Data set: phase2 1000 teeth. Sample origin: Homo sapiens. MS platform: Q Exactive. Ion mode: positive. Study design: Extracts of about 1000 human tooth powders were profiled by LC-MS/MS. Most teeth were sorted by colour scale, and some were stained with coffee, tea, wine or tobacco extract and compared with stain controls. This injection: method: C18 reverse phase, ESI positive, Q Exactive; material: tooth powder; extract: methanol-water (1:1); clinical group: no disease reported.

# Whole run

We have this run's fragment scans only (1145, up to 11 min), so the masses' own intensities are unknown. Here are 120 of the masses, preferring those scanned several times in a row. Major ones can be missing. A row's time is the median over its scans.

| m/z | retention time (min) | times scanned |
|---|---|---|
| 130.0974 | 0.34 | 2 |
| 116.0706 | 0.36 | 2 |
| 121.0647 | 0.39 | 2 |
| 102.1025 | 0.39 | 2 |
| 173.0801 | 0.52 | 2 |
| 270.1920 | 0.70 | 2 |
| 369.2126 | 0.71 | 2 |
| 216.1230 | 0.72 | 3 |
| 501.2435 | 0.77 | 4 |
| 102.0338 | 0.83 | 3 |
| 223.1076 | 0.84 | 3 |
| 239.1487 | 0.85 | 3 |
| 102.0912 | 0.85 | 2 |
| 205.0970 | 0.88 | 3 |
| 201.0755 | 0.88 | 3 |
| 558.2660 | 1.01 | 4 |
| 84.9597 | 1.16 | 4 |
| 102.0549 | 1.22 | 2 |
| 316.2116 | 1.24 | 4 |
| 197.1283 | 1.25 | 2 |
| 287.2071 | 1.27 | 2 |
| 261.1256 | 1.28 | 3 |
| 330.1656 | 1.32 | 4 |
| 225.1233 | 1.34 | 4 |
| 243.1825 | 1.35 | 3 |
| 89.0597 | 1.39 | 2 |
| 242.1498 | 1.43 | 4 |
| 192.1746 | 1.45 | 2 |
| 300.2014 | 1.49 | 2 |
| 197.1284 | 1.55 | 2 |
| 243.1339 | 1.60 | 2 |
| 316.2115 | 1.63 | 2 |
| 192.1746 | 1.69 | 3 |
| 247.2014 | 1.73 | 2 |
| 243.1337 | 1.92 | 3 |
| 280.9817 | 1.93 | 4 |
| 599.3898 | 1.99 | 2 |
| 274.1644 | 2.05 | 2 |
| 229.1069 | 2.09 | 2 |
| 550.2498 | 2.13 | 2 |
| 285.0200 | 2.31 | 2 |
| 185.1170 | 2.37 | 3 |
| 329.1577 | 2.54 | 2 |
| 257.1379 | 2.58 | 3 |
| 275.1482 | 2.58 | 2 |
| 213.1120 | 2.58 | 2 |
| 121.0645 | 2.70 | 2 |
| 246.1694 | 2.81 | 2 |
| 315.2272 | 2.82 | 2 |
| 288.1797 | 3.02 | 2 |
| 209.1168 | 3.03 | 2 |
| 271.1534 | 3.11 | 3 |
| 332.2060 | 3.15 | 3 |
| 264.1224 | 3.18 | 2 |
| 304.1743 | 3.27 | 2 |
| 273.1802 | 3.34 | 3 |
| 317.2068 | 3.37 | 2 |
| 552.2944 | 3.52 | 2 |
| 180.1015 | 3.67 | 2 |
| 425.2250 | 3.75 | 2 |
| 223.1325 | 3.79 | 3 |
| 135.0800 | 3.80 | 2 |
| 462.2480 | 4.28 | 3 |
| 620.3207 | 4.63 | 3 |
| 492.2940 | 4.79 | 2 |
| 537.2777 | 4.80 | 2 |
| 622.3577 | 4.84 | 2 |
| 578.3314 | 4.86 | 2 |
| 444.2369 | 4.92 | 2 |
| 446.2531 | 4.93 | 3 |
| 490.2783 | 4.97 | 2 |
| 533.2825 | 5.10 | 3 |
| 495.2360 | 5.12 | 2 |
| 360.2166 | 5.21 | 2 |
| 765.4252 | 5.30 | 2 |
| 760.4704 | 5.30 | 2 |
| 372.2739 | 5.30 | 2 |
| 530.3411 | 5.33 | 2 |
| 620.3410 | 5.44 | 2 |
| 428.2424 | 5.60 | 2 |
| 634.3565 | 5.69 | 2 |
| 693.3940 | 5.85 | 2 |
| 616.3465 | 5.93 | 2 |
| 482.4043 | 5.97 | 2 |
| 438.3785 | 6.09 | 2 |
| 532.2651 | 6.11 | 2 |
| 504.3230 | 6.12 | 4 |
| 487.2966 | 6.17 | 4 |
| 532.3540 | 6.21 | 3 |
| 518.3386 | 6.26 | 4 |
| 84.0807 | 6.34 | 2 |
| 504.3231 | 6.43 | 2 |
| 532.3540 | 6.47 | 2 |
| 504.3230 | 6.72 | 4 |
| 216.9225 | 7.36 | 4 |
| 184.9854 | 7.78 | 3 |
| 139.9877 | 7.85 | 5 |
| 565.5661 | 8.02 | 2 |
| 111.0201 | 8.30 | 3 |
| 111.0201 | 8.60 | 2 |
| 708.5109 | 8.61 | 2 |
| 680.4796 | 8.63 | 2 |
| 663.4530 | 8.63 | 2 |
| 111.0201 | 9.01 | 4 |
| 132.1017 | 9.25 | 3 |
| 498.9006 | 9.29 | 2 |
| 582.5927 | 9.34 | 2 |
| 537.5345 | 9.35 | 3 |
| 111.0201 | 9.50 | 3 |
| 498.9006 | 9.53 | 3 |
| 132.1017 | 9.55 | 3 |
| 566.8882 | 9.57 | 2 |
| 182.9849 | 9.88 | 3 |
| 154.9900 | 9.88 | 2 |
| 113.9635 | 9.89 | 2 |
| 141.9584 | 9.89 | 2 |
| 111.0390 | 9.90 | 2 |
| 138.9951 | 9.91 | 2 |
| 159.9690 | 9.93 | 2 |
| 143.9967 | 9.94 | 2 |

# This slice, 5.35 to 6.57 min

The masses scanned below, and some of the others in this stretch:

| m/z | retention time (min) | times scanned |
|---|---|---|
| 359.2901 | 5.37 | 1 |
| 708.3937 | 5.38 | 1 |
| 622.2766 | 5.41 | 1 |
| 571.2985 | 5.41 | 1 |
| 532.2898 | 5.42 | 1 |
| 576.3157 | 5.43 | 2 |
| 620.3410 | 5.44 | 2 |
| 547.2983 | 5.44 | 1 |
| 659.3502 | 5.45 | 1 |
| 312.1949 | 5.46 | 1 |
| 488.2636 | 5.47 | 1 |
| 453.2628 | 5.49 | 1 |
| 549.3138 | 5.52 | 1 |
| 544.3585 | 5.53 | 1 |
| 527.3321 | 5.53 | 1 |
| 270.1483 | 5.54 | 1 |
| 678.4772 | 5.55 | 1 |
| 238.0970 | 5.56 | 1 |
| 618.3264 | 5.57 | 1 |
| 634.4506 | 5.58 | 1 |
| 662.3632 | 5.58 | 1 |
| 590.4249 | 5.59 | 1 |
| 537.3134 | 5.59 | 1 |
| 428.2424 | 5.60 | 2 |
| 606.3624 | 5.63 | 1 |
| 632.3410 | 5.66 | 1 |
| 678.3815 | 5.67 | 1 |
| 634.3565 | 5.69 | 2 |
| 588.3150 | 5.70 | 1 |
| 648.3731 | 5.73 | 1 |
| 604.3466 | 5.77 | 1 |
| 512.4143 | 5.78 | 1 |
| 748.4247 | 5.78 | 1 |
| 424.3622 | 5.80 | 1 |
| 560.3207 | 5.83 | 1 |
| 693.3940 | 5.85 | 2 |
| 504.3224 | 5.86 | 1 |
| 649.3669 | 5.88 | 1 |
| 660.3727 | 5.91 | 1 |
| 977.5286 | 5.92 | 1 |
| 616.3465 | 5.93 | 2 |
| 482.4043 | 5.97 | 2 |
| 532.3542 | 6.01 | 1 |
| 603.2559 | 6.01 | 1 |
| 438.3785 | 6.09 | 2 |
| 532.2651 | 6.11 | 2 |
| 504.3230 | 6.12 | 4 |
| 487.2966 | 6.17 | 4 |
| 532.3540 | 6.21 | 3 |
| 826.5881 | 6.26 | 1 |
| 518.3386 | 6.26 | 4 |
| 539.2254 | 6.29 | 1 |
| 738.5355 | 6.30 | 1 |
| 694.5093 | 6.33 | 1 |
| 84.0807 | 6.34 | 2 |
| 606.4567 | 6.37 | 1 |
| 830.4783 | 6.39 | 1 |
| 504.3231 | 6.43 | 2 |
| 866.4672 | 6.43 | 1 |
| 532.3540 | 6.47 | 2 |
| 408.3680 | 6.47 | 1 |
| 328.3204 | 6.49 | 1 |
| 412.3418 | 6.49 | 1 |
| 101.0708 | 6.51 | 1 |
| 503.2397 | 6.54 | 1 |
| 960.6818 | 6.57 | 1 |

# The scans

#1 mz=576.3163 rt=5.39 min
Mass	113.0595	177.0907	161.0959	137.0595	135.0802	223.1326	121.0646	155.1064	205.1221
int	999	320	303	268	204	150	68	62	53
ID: Ion formula probably C31H46NO9+.
Assigned peaks: m/z 113.0595 C6H9O2+ | m/z 121.0646 C8H9O+ | m/z 135.0802 C9H11O+ | m/z 137.0595 C8H9O2+ | m/z 155.1064 C9H15O2+ | m/z 161.0959 C11H13O+ | m/z 177.0907 C11H13O2+ | m/z 205.1221 C13H17O2+ | m/z 223.1326 C13H19O3+

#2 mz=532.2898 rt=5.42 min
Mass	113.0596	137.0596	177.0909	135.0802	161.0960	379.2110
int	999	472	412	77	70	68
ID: [M+NH4]+ of C29H38O8, probably iso-Roridine E, CC1=CC(=O)OCC23CCC(C)=CC2OC2CC(OC(=O)C=CC=CC(C(C)O)OCC1)C3(C)C21CO1.
Possible structures for C29H38O8 [M+NH4]+ (probability): iso-Roridine E, CC1=CC(=O)OCC23CCC(C)=CC2OC2CC(OC(=O)C=CC=CC(C(C)O)OCC1)C3(C)C21CO1 0.72 | not listed 0.28
Assigned peaks: m/z 113.0596 C6H9O2+ | m/z 135.0802 C9H11O+ | m/z 137.0596 C8H9O2+ | m/z 161.0960 C11H13O+ | m/z 177.0909 C11H13O2+ | m/z 379.2110 C21H31O6+

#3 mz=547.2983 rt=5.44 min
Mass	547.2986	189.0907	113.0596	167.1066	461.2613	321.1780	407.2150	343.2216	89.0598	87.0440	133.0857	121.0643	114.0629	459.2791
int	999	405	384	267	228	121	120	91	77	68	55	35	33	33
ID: Ion formula probably C27H44N2NaO8+.
Assigned peaks: m/z 87.0440 C4H7O2+ | m/z 113.0596 C6H9O2+ | m/z 121.0643 C8H9O+ | m/z 167.1066 C10H15O2+ | m/z 189.0907 C12H13O2+ | m/z 321.1780 C15H26N2NaO4+ | m/z 407.2150 C19H32N2NaO6+ | m/z 461.2613 C23H38N2NaO6+ loss of C4H6O2 | m/z 547.2986 C27H44N2NaO8+ (precursor)

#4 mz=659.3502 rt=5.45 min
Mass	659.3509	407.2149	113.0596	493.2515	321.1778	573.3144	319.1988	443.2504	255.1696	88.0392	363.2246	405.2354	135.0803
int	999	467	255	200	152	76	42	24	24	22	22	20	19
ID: Likely formula C33H52N2O10 ([M+Na]+, ion C33H52N2NaO10+).
Assigned peaks: m/z 88.0392 C3H6NO2+ | m/z 113.0596 C6H9O2+ | m/z 135.0803 C9H11O+ | m/z 255.1696 C13H23N2O3+ | m/z 319.1988 C16H28N2NaO3+ | m/z 321.1778 C15H26N2NaO4+ | m/z 363.2246 C18H32N2NaO4+ | m/z 405.2354 C20H34N2NaO5+ | m/z 407.2149 C19H32N2NaO6+ | m/z 443.2504 C23H36N2NaO5+ | m/z 493.2515 C23H38N2NaO8+ | m/z 659.3509 C33H52N2NaO10+ (precursor)

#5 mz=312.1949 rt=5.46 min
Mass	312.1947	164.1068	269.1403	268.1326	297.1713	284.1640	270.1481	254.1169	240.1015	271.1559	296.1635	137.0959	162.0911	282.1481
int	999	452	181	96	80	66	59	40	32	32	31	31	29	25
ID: Tentatively CC1=CC(=O)C(C(C)C)=CC1=Nc1cc(C(C)C)c(O)cc1C or a related isomer (C20H25NO2, [M+H]+).
Possible structures for C20H25NO2 [M+H]+ (probability): CC1=CC(=O)C(C(C)C)=CC1=Nc1cc(C(C)C)c(O)cc1C 0.41 | not listed 0.59
Assigned peaks: m/z 137.0959 C9H13O+ | m/z 162.0911 C10H12NO+ | m/z 164.1068 C10H14NO+ | m/z 240.1015 C15H14NO2+ loss of C5H12 | m/z 254.1169 C16H16NO2+ loss of C4H10 | m/z 268.1326 C17H18NO2+ loss of C3H8 | m/z 269.1403 C17H19NO2+• | m/z 270.1481 C17H20NO2+ loss of C3H6 | m/z 282.1481 C18H20NO2+ loss of C2H6 | m/z 284.1640 C18H22NO2+ loss of C2H4 | m/z 296.1635 C19H22NO2+ loss of CH4 | m/z 297.1713 C19H23NO2+• | m/z 312.1947 C20H26NO2+ (precursor)

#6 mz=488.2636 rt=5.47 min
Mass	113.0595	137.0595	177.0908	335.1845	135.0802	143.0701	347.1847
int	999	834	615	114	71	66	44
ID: Ion formula probably C27H38NO7+.
Possible structures for C27H34O7 [M+NH4]+ (probability): C=C(C)C(=O)OCCOCC(O)COc1ccc(C(C)(C)c2ccc(OCC3CO3)cc2)cc1 0.12 | not listed 0.88
Assigned peaks: m/z 113.0595 C6H9O2+ | m/z 135.0802 C9H11O+ | m/z 137.0595 C8H9O2+ | m/z 143.0701 C7H11O3+ | m/z 177.0908 C11H13O2+ | m/z 335.1845 C19H27O5+ | m/z 347.1847 C20H27O5+

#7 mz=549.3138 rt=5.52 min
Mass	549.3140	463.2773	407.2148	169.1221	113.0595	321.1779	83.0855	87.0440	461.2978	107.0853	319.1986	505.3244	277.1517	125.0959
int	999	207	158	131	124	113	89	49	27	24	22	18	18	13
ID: Likely formula C27H46N2O8 ([M+Na]+, ion C27H46N2NaO8+).
Assigned peaks: m/z 83.0855 C6H11+ | m/z 87.0440 C4H7O2+ | m/z 107.0853 C8H11+ | m/z 113.0595 C6H9O2+ | m/z 125.0959 C8H13O+ | m/z 169.1221 C10H17O2+ | m/z 277.1517 C13H22N2NaO3+ | m/z 319.1986 C16H28N2NaO3+ | m/z 321.1779 C15H26N2NaO4+ | m/z 407.2148 C19H32N2NaO6+ | m/z 461.2978 C24H42N2NaO5+ loss of C3H4O3 | m/z 463.2773 C23H40N2NaO6+ loss of C4H6O2 | m/z 505.3244 C26H46N2NaO6+ loss of CO2 | m/z 549.3140 C27H46N2NaO8+ (precursor)

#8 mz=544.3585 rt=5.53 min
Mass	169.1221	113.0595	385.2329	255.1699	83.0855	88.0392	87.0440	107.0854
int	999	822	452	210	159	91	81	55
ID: Comes out with scan 7, and the two masses fit one molecule, C27H46N2O8, as [M+Na]+ there and [M+NH4]+ here. The ion is then C27H50N3O8+.
Assigned peaks: m/z 83.0855 C6H11+ | m/z 87.0440 C4H7O2+ | m/z 88.0392 C3H6NO2+ | m/z 107.0854 C8H11+ | m/z 113.0595 C6H9O2+ | m/z 169.1221 C10H17O2+ | m/z 255.1699 C13H23N2O3+ | m/z 385.2329 C19H33N2O6+

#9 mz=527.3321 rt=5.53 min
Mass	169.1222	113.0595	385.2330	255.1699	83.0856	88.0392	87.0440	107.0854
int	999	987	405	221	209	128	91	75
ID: Comes out with scan 7, and together they fit one molecule, C27H46N2O8, as [M+Na]+ there and [M+H]+ here. That would make the ion C27H47N2O8+.
Assigned peaks: m/z 83.0856 C6H11+ | m/z 87.0440 C4H7O2+ | m/z 88.0392 C3H6NO2+ | m/z 107.0854 C8H11+ | m/z 113.0595 C6H9O2+ | m/z 169.1222 C10H17O2+ | m/z 255.1699 C13H23N2O3+ | m/z 385.2330 C19H33N2O6+

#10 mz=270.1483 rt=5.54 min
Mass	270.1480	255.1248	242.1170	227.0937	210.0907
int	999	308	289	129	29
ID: Likely formula C17H19NO2 ([M+H]+, ion C17H20NO2+).
Possible structures (probability): ethyl 3-[4-(dimethylamino)phenyl]benzoate, CCOC(=O)c1cccc(-c2ccc(N(C)C)cc2)c1 as [M+H]+ 0.21 | ethyl 4-[4-(dimethylamino)phenyl]benzoate, CCOC(=O)c1ccc(-c2ccc(N(C)C)cc2)cc1 as [M+H]+ 0.06 | (4-ethoxycarbonylphenyl)-dimethyl-phenylazanium, CCOC(=O)c1ccc([N+](C)(C)c2ccccc2)cc1 as [M]+ 0.04 | not listed 0.69
Assigned peaks: m/z 210.0907 C14H12NO+ loss of C3H8O | m/z 227.0937 C14H13NO2+• | m/z 242.1170 C15H16NO2+ loss of C2H4 | m/z 255.1248 C16H17NO2+• | m/z 270.1480 C17H20NO2+ (precursor)

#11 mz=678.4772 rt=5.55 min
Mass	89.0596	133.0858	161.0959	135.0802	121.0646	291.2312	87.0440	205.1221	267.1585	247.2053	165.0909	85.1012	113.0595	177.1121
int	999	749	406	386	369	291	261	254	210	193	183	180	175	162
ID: Tentatively CCCCCCCCCc1ccc(OCCOCCOCCOCCOCCOCCOCCOCCOCCOCCO)cc1 or a related isomer (C35H64O11, [M+NH4]+).
Possible structures for C35H64O11 [M+NH4]+ (probability): CCCCCCCCCc1ccc(OCCOCCOCCOCCOCCOCCOCCOCCOCCOCCO)cc1 0.17 | CCCCCCC(C)(C)c1ccc(OCCOCCOCCOCCOCCOCCOCCOCCOCCOCCO)cc1 0.14 | CC(C)CC(C)CC(C)c1ccc(OCCOCCOCCOCCOCCOCCOCCOCCOCCOCCO)cc1 0.06 | not listed 0.63
Assigned peaks: m/z 85.1012 C6H13+ | m/z 87.0440 C4H7O2+ | m/z 89.0596 C4H9O2+ | m/z 113.0595 C6H9O2+ | m/z 121.0646 C8H9O+ | m/z 133.0858 C6H13O3+ | m/z 135.0802 C9H11O+ | m/z 161.0959 C11H13O+ | m/z 165.0909 C10H13O2+ | m/z 177.1121 C8H17O4+ | m/z 205.1221 C13H17O2+ | m/z 247.2053 C17H27O+ | m/z 267.1585 C15H23O4+ | m/z 291.2312 C19H31O2+

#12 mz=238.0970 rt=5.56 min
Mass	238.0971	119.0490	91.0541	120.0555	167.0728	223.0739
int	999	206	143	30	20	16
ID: Likely formula C14H11N3O ([M+H]+, ion C14H12N3O+).
Possible structures (probability): 2-(benzotriazol-2-yl)-4-ethenylphenol, C=Cc1ccc(O)c(-n2nc3ccccc3n2)c1 as [M+H]+ 0.15 | 2-(benzotriazol-2-yl)-6-ethenylphenol, C=Cc1cccc(-n2nc3ccccc3n2)c1O as [M+H]+ 0.09 | 2-(benzotriazol-2-yl)-5-ethenylphenol, C=Cc1ccc(-n2nc3ccccc3n2)c(O)c1 as [M+H]+ 0.03 | 2-(benzotriazol-2-yl)-4-(2-hydroxyethyl)phenol, OCCc1ccc(O)c(-n2nc3ccccc3n2)c1 as [M+H-H2O]+ 0.03 | 4-(benzotriazol-2-yl)-2-ethenylphenol, C=Cc1cc(-n2nc3ccccc3n2)ccc1O as [M+H]+ 0.03 | not listed 0.67
Assigned peaks: m/z 91.0541 C7H7+ | m/z 119.0490 C8H7O+ | m/z 120.0555 C6H6N3+ | m/z 238.0971 C14H12N3O+ (precursor)

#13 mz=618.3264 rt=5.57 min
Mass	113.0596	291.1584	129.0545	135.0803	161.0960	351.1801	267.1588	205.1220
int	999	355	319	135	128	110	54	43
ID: Tentatively C=C(C)C(=O)OCCOCC(O)COc1ccc(C(C)(C)c2ccc(OCC(O)COCCOC(=O)C(=C)C)cc2)cc1 or a related isomer (C33H44O10, [M+NH4]+).
Assigned peaks: m/z 113.0596 C6H9O2+ | m/z 129.0545 C6H9O3+ | m/z 135.0803 C9H11O+ | m/z 161.0960 C11H13O+ | m/z 205.1220 C13H17O2+ | m/z 267.1588 C15H23O4+ | m/z 291.1584 C17H23O4+ | m/z 351.1801 C19H27O6+

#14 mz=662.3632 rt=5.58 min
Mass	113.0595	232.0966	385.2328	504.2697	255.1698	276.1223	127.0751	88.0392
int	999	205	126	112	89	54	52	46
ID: Ranked ion formulas (unconfirmed): C34H52N3O10+ 0.11. By mass alone: 127.0751 C7H11O2+, 113.0595 C6H9O2+.

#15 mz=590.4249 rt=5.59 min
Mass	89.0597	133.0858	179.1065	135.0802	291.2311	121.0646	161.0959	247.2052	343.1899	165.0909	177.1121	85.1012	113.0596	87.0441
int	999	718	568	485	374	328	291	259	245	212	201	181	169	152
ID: Tentatively CCCCCCCCCc1ccc(OCCOCCOCCOCCOCCOCCOCCOCCO)cc1 or a related isomer (C31H56O9, [M+NH4]+). Class: Phenol ethers.
Possible structures for C31H56O9 [M+NH4]+ (probability): CCCCCCCCCc1ccc(OCCOCCOCCOCCOCCOCCOCCOCCO)cc1 0.30 | CCCCCCC(C)(C)c1ccc(OCCOCCOCCOCCOCCOCCOCCOCCO)cc1 0.20 | not listed 0.50
Assigned peaks: m/z 85.1012 C6H13+ | m/z 87.0441 C4H7O2+ | m/z 113.0596 C6H9O2+ | m/z 121.0646 C8H9O+ | m/z 135.0802 C9H11O+ | m/z 161.0959 C11H13O+ | m/z 165.0909 C10H13O2+ | m/z 179.1065 C11H15O2+ | m/z 247.2052 C17H27O+ | m/z 291.2311 C19H31O2+

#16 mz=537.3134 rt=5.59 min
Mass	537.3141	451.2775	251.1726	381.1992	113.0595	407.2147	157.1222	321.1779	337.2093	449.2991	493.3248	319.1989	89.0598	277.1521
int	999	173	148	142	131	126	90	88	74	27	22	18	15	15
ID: Ion formula probably C26H46N2NaO8+.
Assigned peaks: m/z 89.0598 C4H9O2+ | m/z 113.0595 C6H9O2+ | m/z 157.1222 C9H17O2+ | m/z 251.1726 C12H24N2NaO2+ | m/z 277.1521 C13H22N2NaO3+ | m/z 319.1989 C16H28N2NaO3+ | m/z 321.1779 C15H26N2NaO4+ | m/z 337.2093 C16H30N2NaO4+ | m/z 381.1992 C17H30N2NaO6+ | m/z 407.2147 C19H32N2NaO6+ | m/z 451.2775 C22H40N2NaO6+ loss of C4H6O2 | m/z 493.3248 C25H46N2NaO6+ loss of CO2 | m/z 537.3141 C26H46N2NaO8+ (precursor)

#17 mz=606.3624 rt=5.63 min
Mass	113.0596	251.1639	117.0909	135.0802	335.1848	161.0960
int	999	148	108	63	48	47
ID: Likely formula C33H48O9 ([M+NH4]+, ion C33H52NO9+). Class: Benzene and substituted derivatives.
Possible structures for C33H48O9 [M+NH4]+ (probability): C=C(C)C(=O)OCCOCCOCCOc1ccc(C(C)(C)c2ccc(OCCOCCOCCOCC)cc2)cc1 (in silico) 0.09 | C=C(C)C(=O)OCCOCCOCCOCCOc1ccc(C(C)(C)c2ccc(OCCOCCOCC)cc2)cc1 (in silico) 0.04 | not listed 0.87
Assigned peaks: m/z 113.0596 C6H9O2+ | m/z 117.0909 C6H13O2+ | m/z 135.0802 C9H11O+ | m/z 161.0960 C11H13O+ | m/z 251.1639 C15H23O3+ | m/z 335.1848 C19H27O5+

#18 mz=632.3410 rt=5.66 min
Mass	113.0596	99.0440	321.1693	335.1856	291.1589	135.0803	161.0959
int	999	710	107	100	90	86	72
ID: Likely formula C34H46O10 ([M+NH4]+, ion C34H50NO10+).
Possible structures for C34H46O10 [M+NH4]+ (probability): C=CC(=O)OCCOCCOCCOc1ccc(C(C)(C)c2ccc(OCCOCCOCCOC(=O)C(=C)C)cc2)cc1 (in silico) 0.16 | not listed 0.84
Assigned peaks: m/z 99.0440 C5H7O2+ | m/z 113.0596 C6H9O2+ | m/z 135.0803 C9H11O+ | m/z 161.0959 C11H13O+ | m/z 291.1589 C17H23O4+ | m/z 321.1693 C18H25O5+ | m/z 335.1856 C19H27O5+

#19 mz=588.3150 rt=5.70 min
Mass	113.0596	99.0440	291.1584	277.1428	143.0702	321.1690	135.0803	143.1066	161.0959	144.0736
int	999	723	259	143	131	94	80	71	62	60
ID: Likely formula C32H42O9 ([M+NH4]+, ion C32H46NO9+).
Possible structures for C32H42O9 [M+NH4]+ (probability): C=CC(=O)OCCOCCOc1ccc(C(C)(C)c2ccc(OCCOCCOCCOC(=O)C(=C)C)cc2)cc1 (in silico) 0.06 | C=CC(=O)OCCOCCOCCOc1ccc(C(C)(C)c2ccc(OCCOCCOC(=O)C(=C)C)cc2)cc1 (in silico) 0.04 | not listed 0.90
Assigned peaks: m/z 99.0440 C5H7O2+ | m/z 113.0596 C6H9O2+ | m/z 135.0803 C9H11O+ | m/z 143.0702 C7H11O3+ | m/z 143.1066 C8H15O2+ | m/z 161.0959 C11H13O+ | m/z 277.1428 C16H21O4+ | m/z 291.1584 C17H23O4+ | m/z 321.1690 C18H25O5+

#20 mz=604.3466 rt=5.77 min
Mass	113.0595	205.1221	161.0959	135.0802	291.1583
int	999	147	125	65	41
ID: Ion formula probably C33H50NO9+. Another ion of the same compound would help confirm this.
Assigned peaks: m/z 113.0595 C6H9O2+ | m/z 135.0802 C9H11O+ | m/z 161.0959 C11H13O+ | m/z 205.1221 C13H17O2+ | m/z 291.1583 C17H23O4+

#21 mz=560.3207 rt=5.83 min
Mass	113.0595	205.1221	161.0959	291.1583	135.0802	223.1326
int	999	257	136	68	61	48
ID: Likely formula C31H42O8 ([M+NH4]+, ion C31H46NO8+).
Assigned peaks: m/z 113.0595 C6H9O2+ | m/z 135.0802 C9H11O+ | m/z 161.0959 C11H13O+ | m/z 205.1221 C13H17O2+ | m/z 223.1326 C13H19O3+ | m/z 291.1583 C17H23O4+

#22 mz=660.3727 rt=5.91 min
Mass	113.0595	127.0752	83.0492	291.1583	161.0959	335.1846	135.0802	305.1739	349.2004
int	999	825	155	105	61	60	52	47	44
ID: Likely formula C36H50O10 ([M+NH4]+, ion C36H54NO10+). Class: Benzene and substituted derivatives.
Assigned peaks: m/z 83.0492 C5H7O+ | m/z 113.0595 C6H9O2+ | m/z 127.0752 C7H11O2+ | m/z 135.0802 C9H11O+ | m/z 161.0959 C11H13O+ | m/z 291.1583 C17H23O4+ | m/z 305.1739 C18H25O4+ | m/z 335.1846 C19H27O5+ | m/z 349.2004 C20H29O5+

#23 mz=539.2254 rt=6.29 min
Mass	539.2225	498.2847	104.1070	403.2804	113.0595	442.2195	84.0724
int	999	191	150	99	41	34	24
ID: By mass alone: 113.0595 C6H9O2+, 104.1070 C5H14NO+. Possible markers: 104.1070 (choline).

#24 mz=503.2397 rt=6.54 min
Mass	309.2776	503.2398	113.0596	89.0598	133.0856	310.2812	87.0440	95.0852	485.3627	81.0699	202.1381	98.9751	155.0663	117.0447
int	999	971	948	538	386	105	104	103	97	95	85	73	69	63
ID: Composition C29H36NaO6+; not identified further. Another ion of the same compound would help confirm this.
Assigned peaks: m/z 81.0699 C6H9+ | m/z 87.0440 C4H7O2+ | m/z 95.0852 C7H11+ | m/z 113.0596 C6H9O2+ | m/z 503.2398 C29H36NaO6+ (precursor)

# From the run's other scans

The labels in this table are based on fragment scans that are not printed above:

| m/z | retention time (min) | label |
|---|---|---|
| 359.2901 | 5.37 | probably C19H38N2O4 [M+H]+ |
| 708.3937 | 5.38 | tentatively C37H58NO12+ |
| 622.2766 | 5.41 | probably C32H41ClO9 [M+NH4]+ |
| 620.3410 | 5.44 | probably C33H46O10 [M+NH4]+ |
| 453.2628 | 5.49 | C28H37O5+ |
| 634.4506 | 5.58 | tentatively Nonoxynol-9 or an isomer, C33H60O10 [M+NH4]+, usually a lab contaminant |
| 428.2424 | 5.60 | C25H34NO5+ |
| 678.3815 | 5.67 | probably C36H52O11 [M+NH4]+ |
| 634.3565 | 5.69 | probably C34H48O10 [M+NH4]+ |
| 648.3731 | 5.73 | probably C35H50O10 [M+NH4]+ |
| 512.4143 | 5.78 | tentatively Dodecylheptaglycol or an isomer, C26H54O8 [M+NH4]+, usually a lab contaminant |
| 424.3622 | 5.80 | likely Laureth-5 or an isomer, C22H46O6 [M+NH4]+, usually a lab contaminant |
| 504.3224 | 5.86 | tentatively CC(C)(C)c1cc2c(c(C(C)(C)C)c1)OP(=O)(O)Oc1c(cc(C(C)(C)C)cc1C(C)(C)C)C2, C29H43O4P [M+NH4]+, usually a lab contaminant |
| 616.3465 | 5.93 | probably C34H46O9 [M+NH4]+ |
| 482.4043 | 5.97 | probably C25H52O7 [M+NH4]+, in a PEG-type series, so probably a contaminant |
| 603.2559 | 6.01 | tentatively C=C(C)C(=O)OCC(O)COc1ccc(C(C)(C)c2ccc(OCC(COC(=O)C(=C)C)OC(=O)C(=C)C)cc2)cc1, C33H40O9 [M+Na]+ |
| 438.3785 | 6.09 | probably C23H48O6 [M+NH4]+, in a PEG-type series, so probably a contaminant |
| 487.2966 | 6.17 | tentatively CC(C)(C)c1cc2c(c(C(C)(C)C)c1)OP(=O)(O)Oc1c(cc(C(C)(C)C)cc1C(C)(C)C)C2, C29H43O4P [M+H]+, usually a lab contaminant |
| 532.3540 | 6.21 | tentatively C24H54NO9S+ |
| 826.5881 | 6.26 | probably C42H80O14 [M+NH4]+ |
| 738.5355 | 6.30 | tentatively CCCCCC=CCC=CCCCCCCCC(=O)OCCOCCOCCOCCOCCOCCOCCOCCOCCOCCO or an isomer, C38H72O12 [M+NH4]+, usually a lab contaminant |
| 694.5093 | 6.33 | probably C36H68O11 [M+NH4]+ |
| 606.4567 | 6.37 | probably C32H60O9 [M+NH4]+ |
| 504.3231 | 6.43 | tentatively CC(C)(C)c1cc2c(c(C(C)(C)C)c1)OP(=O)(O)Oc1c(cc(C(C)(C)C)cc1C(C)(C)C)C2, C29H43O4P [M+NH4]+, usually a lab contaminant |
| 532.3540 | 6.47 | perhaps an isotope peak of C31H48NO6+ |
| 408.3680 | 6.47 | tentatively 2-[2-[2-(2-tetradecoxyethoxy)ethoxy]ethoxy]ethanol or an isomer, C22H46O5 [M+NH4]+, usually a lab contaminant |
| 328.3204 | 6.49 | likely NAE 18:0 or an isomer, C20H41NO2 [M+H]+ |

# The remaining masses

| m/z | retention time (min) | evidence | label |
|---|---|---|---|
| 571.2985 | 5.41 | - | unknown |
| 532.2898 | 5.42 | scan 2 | likely iso-Roridine E, C29H38O8 [M+NH4]+ |
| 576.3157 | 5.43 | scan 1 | tentatively C31H46NO9+ |
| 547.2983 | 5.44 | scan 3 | tentatively C27H44N2NaO8+ |
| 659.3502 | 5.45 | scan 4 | probably C33H52N2O10 [M+Na]+ |
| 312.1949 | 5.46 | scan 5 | tentatively CC1=CC(=O)C(C(C)C)=CC1=Nc1cc(C(C)C)c(O)cc1C or an isomer, C20H25NO2 [M+H]+ |
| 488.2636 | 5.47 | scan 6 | tentatively C27H38NO7+ |
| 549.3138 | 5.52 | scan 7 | probably C27H46N2O8 [M+Na]+ |
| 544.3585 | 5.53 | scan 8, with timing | probably [M+NH4]+ of the molecule that gives 549.3138 (C27H46N2O8) |
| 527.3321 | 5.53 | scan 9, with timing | probably [M+H]+ of the molecule that gives 549.3138 (C27H46N2O8) |
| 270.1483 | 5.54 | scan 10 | probably C17H19NO2 [M+H]+ |
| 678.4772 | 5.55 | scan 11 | tentatively CCCCCCCCCc1ccc(OCCOCCOCCOCCOCCOCCOCCOCCOCCOCCO)cc1 or an isomer, C35H64O11 [M+NH4]+, usually a lab contaminant |
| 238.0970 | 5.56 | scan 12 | probably C14H11N3O [M+H]+ |
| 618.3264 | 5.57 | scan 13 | tentatively C=C(C)C(=O)OCCOCC(O)COc1ccc(C(C)(C)c2ccc(OCC(O)COCCOC(=O)C(=C)C)cc2)cc1 or an isomer, C33H44O10 [M+NH4]+ |
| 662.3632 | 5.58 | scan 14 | unknown |
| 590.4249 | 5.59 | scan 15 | tentatively CCCCCCCCCc1ccc(OCCOCCOCCOCCOCCOCCOCCOCCO)cc1 or an isomer, C31H56O9 [M+NH4]+, usually a lab contaminant |
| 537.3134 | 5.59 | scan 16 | tentatively C26H46N2NaO8+ |
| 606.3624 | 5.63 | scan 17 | probably C33H48O9 [M+NH4]+ |
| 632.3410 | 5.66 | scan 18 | probably C34H46O10 [M+NH4]+ |
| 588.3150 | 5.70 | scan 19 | probably C32H42O9 [M+NH4]+ |
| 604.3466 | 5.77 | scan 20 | tentatively C33H50NO9+ |
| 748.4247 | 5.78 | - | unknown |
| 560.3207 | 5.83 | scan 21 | probably C31H42O8 [M+NH4]+ |
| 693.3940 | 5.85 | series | likely an ethoxylated polymer, one of a series with steps of C2H4O |
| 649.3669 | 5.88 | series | likely an ethoxylated polymer, one of a series with steps of C2H4O |
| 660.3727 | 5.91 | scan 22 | probably C36H50O10 [M+NH4]+ |
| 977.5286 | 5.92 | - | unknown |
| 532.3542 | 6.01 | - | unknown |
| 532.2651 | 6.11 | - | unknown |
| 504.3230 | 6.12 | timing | probably [M+NH4]+ of the molecule that gives 487.2966 (C29H43O4P), usually a lab contaminant |
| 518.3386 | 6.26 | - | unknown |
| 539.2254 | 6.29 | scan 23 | unknown |
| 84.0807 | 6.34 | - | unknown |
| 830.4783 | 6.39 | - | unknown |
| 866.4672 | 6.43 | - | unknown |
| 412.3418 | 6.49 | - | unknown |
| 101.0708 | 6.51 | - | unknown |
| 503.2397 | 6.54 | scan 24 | probably C29H36NaO6+ |
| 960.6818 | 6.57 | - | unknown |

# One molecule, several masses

- At 5.52 min, 3 masses probably come from one molecule, C27H46N2O8: 549.3138 [M+Na]+, 527.3321 [M+H]+ and 544.3585 [M+NH4]+.
- At 6.17 min, 2 masses probably come from one molecule, tentatively CC(C)(C)c1cc2c(c(C(C)(C)C)c1)OP(=O)(O)Oc1c(cc(C(C)(C)C)cc1C(C)(C)C)C2 (C29H43O4P), usually a lab contaminant: 487.2966 [M+H]+ and 504.3230 [M+NH4]+.